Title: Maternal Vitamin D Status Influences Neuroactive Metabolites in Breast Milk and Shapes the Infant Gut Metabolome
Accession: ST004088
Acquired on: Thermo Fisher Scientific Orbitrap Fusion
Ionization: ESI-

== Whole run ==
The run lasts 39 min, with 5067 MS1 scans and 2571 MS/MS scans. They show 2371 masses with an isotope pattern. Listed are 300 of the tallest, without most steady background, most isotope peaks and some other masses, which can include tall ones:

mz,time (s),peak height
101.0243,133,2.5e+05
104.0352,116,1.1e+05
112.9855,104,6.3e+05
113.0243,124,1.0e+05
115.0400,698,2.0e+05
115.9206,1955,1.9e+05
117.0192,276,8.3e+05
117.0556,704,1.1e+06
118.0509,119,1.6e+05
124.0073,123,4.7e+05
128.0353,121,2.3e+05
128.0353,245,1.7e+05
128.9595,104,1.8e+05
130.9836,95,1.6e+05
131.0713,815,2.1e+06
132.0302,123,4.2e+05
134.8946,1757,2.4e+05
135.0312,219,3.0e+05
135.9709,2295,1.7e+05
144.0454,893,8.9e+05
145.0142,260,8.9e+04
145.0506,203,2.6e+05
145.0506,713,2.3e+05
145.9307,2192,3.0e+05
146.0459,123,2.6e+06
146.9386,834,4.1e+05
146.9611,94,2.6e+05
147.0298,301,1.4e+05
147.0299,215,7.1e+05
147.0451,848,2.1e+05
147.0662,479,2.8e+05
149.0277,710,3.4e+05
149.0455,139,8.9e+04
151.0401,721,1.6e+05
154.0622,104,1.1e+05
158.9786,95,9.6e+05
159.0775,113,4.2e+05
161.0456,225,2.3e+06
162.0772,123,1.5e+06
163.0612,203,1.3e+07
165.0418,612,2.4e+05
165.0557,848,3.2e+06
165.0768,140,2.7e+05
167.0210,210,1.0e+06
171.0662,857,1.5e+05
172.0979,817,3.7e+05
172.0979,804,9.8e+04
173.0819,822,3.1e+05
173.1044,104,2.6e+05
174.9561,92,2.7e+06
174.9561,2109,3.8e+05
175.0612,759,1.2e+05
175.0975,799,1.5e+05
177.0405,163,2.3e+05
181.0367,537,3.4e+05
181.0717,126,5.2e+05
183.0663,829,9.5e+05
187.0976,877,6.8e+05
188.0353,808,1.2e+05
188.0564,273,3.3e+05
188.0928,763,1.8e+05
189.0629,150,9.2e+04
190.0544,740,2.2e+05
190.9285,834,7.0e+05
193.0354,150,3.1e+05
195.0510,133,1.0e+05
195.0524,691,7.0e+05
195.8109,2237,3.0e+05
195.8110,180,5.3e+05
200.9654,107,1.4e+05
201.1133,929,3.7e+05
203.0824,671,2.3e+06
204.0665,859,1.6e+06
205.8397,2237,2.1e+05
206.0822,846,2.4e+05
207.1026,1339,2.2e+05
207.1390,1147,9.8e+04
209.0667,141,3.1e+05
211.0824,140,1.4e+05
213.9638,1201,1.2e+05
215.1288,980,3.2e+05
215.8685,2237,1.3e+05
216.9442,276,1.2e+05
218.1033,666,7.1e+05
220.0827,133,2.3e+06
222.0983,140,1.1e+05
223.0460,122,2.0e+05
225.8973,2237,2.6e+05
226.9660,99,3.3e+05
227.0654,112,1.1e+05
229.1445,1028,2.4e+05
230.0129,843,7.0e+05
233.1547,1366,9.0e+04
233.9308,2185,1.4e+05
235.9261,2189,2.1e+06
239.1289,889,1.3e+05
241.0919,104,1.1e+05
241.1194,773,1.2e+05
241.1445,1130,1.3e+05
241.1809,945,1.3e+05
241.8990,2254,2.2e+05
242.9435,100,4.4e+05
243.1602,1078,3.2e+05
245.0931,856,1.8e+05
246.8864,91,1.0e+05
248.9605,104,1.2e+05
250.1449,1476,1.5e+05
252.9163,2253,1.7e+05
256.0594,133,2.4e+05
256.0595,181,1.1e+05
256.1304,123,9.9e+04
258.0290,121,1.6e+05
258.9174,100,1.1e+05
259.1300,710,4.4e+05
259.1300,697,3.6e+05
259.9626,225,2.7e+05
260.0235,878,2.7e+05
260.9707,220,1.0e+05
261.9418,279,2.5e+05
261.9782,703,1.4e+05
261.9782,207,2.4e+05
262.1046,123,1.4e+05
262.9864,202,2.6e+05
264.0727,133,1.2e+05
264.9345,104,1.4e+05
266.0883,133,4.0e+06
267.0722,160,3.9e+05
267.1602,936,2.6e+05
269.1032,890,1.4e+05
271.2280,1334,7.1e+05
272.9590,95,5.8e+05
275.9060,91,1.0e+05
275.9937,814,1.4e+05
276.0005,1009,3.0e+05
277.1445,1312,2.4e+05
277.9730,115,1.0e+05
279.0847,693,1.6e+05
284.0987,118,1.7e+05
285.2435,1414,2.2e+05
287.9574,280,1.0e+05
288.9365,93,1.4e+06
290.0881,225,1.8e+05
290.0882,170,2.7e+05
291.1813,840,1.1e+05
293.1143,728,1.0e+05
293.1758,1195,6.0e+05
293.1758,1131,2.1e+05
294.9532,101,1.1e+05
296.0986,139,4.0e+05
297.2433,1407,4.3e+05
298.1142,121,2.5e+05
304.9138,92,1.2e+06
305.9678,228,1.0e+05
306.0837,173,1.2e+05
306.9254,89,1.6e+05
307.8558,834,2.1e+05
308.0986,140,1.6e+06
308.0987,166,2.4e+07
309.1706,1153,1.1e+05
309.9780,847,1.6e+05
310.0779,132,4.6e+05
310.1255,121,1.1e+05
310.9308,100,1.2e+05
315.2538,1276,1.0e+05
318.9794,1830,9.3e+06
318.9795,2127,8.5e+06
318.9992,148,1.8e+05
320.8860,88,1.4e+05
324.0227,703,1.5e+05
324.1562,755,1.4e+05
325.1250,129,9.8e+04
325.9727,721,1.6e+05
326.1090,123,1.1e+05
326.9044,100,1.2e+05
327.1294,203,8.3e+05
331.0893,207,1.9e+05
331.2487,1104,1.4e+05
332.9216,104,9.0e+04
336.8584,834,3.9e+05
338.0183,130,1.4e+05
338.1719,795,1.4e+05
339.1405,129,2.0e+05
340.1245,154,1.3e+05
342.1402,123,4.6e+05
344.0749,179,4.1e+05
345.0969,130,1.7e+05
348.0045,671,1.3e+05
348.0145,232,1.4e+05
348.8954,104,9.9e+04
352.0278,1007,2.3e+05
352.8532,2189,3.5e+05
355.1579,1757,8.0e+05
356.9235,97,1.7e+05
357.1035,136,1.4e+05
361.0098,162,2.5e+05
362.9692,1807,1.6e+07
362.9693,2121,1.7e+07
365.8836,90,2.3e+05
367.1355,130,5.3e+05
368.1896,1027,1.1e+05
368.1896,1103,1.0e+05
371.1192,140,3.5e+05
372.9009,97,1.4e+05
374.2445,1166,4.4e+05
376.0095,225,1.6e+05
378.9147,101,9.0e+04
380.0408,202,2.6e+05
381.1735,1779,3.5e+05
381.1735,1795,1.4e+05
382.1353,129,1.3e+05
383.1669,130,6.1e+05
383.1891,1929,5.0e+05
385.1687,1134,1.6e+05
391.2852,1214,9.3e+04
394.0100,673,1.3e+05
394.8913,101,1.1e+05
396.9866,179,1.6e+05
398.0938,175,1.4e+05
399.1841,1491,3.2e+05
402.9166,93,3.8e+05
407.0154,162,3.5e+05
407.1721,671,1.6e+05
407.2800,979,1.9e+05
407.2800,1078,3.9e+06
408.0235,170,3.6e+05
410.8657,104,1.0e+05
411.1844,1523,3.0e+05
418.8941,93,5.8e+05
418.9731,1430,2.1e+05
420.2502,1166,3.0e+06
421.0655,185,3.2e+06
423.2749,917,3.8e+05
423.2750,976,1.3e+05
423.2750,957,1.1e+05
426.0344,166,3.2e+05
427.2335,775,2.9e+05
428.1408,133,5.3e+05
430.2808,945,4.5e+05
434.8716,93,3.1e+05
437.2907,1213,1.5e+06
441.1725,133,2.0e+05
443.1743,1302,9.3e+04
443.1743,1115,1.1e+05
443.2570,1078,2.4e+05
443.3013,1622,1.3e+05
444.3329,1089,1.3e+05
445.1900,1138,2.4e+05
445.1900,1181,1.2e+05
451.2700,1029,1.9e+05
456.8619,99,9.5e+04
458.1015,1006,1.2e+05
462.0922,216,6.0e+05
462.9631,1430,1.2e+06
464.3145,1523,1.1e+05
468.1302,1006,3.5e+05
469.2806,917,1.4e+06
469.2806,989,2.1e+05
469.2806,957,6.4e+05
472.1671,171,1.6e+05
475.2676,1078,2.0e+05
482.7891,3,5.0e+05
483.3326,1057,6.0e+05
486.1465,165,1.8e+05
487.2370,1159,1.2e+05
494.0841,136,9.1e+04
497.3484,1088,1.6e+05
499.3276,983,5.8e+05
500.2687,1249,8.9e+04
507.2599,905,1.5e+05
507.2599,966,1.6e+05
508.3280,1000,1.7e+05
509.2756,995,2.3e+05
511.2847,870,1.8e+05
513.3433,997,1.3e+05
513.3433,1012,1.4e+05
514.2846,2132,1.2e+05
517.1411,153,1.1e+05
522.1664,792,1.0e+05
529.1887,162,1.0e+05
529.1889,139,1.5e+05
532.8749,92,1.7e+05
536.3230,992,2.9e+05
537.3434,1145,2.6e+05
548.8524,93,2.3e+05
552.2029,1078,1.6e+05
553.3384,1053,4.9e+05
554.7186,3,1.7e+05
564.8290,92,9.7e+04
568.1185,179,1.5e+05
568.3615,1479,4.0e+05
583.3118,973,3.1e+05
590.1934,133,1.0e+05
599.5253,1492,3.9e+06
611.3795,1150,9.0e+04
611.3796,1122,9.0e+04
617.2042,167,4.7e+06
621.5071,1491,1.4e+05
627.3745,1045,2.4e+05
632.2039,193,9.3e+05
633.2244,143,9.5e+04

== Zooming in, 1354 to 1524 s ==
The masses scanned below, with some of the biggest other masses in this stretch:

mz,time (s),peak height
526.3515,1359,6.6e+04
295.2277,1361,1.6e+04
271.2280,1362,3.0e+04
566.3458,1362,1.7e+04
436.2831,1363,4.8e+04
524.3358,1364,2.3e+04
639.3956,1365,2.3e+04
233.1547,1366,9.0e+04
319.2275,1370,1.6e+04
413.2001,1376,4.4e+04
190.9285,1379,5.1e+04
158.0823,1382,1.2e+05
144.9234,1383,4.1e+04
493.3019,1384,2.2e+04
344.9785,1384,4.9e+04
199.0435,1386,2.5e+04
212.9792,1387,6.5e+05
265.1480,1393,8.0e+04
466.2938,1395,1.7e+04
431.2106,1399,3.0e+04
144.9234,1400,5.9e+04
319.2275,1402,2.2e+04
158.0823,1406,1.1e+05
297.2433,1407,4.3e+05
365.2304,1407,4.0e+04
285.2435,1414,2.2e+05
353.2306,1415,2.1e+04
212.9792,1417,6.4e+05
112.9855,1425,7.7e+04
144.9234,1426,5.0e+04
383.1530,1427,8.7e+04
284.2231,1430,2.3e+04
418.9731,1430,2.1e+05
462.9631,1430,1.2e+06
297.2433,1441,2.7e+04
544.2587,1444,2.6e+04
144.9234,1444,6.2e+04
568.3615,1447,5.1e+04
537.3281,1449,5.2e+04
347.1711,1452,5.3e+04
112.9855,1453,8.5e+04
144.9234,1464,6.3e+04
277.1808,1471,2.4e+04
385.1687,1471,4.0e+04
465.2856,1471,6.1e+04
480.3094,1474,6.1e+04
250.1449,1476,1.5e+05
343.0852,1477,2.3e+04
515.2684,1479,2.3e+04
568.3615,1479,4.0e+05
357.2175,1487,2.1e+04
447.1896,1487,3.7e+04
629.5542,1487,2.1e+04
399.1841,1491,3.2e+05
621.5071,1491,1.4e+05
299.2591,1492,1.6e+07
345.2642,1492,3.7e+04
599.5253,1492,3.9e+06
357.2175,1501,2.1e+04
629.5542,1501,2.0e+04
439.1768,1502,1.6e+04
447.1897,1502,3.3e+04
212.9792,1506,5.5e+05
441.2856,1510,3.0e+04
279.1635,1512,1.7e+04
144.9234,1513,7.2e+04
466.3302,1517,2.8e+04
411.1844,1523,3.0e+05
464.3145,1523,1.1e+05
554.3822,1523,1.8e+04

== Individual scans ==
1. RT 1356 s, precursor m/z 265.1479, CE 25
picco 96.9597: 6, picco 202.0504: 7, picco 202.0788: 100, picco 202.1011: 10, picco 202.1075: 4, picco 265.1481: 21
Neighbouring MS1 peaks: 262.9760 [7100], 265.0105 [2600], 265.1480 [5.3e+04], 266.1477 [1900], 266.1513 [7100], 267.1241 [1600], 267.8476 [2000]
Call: Composition C12H25O4S-; not identified further. Much of the strong signal is not assigned to this ion.

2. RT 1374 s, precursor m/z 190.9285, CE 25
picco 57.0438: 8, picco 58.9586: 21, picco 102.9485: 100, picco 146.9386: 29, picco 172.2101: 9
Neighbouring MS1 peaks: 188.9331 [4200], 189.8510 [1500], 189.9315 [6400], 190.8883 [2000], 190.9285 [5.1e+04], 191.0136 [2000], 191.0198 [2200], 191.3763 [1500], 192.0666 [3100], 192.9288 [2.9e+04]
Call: Reads as inorganic or metal-containing ion.

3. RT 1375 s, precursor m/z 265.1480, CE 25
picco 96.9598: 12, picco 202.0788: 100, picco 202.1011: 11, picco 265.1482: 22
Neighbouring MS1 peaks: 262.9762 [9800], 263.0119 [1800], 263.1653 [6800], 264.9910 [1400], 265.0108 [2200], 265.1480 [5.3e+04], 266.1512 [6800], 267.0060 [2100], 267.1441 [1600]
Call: Composition C12H25O4S-; not identified further. Much of the strong signal is not assigned to this ion.

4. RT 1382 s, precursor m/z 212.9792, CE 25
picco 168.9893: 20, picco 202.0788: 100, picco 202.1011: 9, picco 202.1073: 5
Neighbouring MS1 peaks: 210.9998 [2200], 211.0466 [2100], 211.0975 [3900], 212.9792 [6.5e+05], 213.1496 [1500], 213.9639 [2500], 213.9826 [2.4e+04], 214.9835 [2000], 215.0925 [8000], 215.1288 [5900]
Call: Composition C4F7O2-; not identified further. Much of the strong signal is not assigned to this ion.

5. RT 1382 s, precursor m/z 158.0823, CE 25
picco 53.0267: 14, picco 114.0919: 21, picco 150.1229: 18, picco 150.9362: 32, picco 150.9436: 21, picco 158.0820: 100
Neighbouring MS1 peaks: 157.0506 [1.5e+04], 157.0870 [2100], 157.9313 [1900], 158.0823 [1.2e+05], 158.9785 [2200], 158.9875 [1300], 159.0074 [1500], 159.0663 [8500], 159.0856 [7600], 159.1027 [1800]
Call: C7H12NO3-; most likely C7H13NO3 as [M-H]-. No structure assigned.

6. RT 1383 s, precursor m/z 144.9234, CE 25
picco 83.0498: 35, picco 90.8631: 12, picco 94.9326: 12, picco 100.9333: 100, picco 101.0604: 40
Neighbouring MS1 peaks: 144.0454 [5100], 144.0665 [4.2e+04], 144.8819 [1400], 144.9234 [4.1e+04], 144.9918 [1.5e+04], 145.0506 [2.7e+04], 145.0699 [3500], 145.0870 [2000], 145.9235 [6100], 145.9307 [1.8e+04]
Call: Mass differences fit CO2 to 100.9333. No confident formula. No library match. The spectrum may be mixed.

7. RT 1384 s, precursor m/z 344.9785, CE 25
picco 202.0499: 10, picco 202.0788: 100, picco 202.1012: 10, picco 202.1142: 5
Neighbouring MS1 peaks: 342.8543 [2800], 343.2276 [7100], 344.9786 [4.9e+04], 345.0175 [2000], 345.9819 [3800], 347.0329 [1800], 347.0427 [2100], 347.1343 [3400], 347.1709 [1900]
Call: Ranked ion formulas (unconfirmed): C16H11BrClN2- 0.20. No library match.

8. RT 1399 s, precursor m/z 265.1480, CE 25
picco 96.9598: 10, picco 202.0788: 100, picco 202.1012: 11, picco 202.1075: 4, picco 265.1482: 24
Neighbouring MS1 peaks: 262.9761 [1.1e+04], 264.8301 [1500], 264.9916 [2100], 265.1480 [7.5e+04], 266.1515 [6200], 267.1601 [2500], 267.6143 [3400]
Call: Composition C12H25O4S-; not identified further. Much of the strong signal is not assigned to this ion.

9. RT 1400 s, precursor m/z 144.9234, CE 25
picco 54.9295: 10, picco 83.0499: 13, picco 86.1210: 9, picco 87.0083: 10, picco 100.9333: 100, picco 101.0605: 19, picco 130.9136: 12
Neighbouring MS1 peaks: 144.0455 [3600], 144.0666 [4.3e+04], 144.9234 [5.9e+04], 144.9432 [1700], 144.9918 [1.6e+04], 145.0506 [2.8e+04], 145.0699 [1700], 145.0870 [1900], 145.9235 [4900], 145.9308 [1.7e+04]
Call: Mass differences fit CO2 to 100.9333. No confident formula. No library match.

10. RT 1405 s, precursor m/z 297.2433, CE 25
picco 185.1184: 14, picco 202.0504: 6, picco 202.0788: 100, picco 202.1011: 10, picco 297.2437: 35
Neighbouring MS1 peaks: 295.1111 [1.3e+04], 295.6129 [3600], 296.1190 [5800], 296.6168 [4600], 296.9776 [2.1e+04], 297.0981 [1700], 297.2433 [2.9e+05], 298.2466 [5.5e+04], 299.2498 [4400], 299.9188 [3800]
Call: C18H33O3-; most likely C18H34O3 as [M-H]-. No structure assigned. Much of the strong signal is not assigned to this ion.

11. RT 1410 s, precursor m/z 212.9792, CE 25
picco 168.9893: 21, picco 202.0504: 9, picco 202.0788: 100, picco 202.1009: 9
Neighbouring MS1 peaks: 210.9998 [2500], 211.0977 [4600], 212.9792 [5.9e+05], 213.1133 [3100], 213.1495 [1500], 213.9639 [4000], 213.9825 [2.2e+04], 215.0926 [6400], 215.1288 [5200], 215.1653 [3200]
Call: Composition C4F7O2-; not identified further. Much of the strong signal is not assigned to this ion.

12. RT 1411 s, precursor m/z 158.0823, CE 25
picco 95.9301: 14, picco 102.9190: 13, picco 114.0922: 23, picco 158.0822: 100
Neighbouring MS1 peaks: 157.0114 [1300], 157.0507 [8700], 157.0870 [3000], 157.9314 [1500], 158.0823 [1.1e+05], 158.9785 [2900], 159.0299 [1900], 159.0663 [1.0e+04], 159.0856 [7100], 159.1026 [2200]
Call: C7H12NO3-; most likely C7H13NO3 as [M-H]-. No structure assigned.

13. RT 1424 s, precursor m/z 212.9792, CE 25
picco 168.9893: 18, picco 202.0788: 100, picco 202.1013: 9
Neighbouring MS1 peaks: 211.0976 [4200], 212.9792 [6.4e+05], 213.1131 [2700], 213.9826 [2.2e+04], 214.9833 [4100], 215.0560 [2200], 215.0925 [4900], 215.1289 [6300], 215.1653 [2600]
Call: Composition C4F7O2-; not identified further. Much of the strong signal is not assigned to this ion.

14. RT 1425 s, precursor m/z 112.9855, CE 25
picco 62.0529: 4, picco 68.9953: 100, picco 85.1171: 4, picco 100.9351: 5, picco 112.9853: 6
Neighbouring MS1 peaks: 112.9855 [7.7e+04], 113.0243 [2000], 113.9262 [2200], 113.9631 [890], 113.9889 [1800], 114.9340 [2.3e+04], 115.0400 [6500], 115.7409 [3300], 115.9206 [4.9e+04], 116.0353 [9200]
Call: C2F3O2-; most likely C2HF3O2 as [M-H]-. No structure assigned.
Ranked candidates for C2HF3O2 [M-H]-: Trifluoroacetic acid, O=C(O)C(F)(F)F (0.49); 2,2-difluoro-2-hydroxyacetyl fluoride, O=C(F)C(O)(F)F (0.09); difluoromethyl carbonofluoridate, O=C(F)OC(F)F (0.05); something else (0.37)
Fragment ions: 112.9853 C2F3O2- (precursor); 68.9953 CF3- (CO2 lost)

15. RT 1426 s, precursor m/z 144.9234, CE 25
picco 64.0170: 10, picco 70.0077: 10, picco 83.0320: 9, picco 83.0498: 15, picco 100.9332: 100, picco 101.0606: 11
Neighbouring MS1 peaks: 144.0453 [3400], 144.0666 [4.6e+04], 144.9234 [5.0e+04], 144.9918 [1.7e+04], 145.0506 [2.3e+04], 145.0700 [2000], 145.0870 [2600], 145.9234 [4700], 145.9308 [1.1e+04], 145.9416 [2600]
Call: Mass differences fit CO2 to 100.9332. No confident formula. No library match.

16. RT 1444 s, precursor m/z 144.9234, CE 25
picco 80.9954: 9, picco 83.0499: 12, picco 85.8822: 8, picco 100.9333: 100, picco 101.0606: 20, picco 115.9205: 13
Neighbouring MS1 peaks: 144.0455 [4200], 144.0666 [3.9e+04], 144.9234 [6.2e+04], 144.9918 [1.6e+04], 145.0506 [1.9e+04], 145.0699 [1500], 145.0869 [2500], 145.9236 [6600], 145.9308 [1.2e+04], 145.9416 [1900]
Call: Reads as inorganic or metal-containing ion.

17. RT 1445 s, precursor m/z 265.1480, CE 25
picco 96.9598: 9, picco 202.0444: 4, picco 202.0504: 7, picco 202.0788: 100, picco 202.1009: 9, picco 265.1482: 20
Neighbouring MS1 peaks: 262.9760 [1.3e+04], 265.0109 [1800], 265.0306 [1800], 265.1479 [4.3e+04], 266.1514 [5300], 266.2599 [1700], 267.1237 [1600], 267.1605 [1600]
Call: Composition C12H25O4S-; not identified further. Much of the strong signal is not assigned to this ion.

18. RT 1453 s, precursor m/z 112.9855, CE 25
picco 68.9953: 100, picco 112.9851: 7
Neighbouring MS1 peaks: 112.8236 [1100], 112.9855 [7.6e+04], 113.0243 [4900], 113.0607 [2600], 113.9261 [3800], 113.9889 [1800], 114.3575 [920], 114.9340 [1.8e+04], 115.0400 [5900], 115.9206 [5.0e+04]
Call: C2F3O2-; most likely C2HF3O2 as [M-H]-. No structure assigned.
Ranked candidates for C2HF3O2 [M-H]-: Trifluoroacetic acid, O=C(O)C(F)(F)F (0.49); 2,2-difluoro-2-hydroxyacetyl fluoride, O=C(F)C(O)(F)F (0.10); difluoromethyl carbonofluoridate, O=C(F)OC(F)F (0.04); something else (0.37)
Fragment ions: 112.9851 C2F3O2- (precursor); 68.9953 CF3- (CO2 lost)

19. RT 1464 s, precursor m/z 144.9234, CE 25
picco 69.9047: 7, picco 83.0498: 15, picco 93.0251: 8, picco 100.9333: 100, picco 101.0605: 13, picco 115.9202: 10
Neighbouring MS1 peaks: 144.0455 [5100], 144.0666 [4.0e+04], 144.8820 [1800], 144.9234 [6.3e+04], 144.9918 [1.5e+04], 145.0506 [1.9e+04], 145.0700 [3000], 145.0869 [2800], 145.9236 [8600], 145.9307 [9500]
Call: Mass differences fit CO2 to 100.9333. No confident formula. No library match.

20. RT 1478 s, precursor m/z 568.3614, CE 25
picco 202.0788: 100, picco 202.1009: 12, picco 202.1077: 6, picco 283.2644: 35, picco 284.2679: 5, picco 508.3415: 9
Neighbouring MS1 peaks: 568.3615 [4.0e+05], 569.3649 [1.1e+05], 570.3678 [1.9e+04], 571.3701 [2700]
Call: [M+HCOO]- of LPC 18:0, C26H54NO7P (rule-based lipid annotation).
Fragment ions: 508.3415 C25H51NO7P- (C2H4O2 lost); 283.2644 C18H35O2-

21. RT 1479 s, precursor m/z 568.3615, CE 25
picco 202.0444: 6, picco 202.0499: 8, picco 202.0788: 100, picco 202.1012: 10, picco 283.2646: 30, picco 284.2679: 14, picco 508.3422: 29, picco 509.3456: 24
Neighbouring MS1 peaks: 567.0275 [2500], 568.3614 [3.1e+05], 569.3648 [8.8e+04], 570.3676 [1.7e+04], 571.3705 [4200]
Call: Level 3: LPC 18:0 | C26H54NO7P | [M+HCOO]-.
Fragment ions: 283.2646 C18H35O2-; 202.0499 C11H8NO3-

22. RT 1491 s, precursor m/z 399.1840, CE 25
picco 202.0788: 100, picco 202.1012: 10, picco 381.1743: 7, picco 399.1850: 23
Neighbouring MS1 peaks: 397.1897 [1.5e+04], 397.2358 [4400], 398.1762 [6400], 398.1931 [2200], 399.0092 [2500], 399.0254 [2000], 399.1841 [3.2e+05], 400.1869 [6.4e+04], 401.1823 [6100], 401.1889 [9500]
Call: Ranked ion formulas (unconfirmed): C20H31O6S- 0.33. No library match.

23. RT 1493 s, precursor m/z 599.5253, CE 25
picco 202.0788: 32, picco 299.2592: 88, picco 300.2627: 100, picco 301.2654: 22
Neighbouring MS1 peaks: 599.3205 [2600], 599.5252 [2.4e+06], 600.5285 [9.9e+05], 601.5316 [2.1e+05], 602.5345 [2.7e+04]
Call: Composition C36H71O6-; not identified further. Much of the strong signal is not assigned to this ion.

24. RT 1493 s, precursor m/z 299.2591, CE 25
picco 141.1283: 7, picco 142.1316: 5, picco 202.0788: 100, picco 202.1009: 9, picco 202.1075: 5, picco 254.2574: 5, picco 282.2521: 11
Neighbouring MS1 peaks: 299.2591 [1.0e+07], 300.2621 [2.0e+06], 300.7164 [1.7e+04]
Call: Composition C18H35O3-; not identified further. Much of the strong signal is not assigned to this ion.

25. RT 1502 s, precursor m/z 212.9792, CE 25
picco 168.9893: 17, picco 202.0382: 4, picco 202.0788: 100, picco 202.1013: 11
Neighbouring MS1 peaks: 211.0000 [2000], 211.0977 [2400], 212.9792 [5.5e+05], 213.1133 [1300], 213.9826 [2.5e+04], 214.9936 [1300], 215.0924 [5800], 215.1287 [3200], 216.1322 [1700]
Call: Composition C4F7O2-; not identified further. Much of the strong signal is not assigned to this ion.

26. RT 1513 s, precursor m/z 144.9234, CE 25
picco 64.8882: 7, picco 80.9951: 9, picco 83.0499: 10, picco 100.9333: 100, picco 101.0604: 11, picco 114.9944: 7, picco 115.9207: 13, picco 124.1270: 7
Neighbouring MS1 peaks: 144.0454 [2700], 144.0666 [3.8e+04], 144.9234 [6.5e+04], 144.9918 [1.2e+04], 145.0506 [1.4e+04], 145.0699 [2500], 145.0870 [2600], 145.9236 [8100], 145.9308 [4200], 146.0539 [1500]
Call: Reads as inorganic or metal-containing ion.

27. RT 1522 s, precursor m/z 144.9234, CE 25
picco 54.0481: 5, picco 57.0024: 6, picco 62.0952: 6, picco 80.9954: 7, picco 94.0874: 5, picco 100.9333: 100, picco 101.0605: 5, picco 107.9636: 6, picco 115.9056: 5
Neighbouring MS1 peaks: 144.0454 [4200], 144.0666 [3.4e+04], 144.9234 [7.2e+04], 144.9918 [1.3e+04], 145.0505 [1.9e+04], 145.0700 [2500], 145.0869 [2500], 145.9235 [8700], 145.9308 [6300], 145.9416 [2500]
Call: Reads as inorganic or metal-containing ion. This scan alone may not settle the call.

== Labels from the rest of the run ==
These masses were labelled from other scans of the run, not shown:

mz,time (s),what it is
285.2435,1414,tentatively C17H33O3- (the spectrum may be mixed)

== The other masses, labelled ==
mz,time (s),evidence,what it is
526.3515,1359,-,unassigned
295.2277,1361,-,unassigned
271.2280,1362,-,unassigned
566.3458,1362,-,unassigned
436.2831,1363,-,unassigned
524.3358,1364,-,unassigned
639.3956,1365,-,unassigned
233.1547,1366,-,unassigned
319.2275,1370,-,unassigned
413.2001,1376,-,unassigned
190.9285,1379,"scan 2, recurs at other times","probably an inorganic or metal-containing ion (perhaps background, or a peak's tail)"
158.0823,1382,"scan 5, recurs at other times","probably C7H13NO3 [M-H]- (perhaps background, or a peak's tail)"
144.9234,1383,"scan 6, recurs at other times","unassigned (perhaps background, or a peak's tail)"
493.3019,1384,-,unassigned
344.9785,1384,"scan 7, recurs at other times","unassigned (perhaps background, or a peak's tail)"
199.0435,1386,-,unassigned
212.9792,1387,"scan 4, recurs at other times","probably C4F7O2- (the spectrum may be mixed) (perhaps background, or a peak's tail)"
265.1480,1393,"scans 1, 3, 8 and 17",probably C12H25O4S- (the spectrum may be mixed)
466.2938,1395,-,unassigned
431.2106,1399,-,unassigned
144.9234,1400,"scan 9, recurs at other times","unassigned (perhaps background, or a peak's tail)"
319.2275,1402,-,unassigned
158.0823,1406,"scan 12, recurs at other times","probably C7H13NO3 [M-H]- (perhaps background, or a peak's tail)"
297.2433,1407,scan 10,probably C18H34O3 [M-H]- (the spectrum may be mixed)
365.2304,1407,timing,probably [M-H+HCOONa]- of the molecule that gives 297.2433 (C18H34O3)
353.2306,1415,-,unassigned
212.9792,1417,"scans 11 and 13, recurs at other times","probably C4F7O2- (the spectrum may be mixed) (perhaps background, or a peak's tail)"
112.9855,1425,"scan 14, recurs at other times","probably C2HF3O2 [M-H]- (perhaps background, or a peak's tail)"
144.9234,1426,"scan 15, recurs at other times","unassigned (perhaps background, or a peak's tail)"
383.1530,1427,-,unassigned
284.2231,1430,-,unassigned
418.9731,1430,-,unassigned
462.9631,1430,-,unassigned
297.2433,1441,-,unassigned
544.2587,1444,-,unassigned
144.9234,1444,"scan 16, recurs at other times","probably an inorganic or metal-containing ion (perhaps background, or a peak's tail)"
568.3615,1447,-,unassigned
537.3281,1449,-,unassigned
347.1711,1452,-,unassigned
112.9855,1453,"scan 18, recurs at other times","probably C2HF3O2 [M-H]- (perhaps background, or a peak's tail)"
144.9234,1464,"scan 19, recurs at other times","unassigned (perhaps background, or a peak's tail)"
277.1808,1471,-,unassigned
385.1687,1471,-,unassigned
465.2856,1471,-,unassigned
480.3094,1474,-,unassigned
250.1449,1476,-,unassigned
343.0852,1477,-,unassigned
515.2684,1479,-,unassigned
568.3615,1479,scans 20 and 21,"LPC 18:0, C26H54NO7P [M+HCOO]-"
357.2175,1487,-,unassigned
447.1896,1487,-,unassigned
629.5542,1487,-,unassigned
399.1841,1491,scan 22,unassigned
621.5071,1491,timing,probably [2M+Na-2H]- of the molecule that gives 299.2591 (C18H36O3)
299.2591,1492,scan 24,"probably C18H35O3- (the spectrum may be mixed), which with 345.2642, 599.5253 and 621.5071 fits [M-H]- of C18H36O3"
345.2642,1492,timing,probably [M+HCOO]- of the molecule that gives 299.2591 (C18H36O3)
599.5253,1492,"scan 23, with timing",probably [2M-H]- of the molecule that gives 299.2591 (C18H36O3)
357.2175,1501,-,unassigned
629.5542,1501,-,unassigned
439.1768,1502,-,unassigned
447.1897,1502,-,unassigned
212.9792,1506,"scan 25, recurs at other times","probably C4F7O2- (the spectrum may be mixed) (perhaps background, or a peak's tail)"
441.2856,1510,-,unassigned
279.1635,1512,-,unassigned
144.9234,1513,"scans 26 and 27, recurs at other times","probably an inorganic or metal-containing ion (perhaps background, or a peak's tail)"
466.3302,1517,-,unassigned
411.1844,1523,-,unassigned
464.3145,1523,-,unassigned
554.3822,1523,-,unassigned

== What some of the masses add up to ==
- At 1407 s, 2 masses probably come from one molecule, C18H34O3: 297.2433 [M-H]- and 365.2304 [M-H+HCOONa]-.
- At 1492 s, 4 masses probably come from one molecule, C18H36O3: 299.2591 [M-H]-, 345.2642 [M+HCOO]-, 599.5253 [2M-H]- and 621.5071 [2M+Na-2H]-.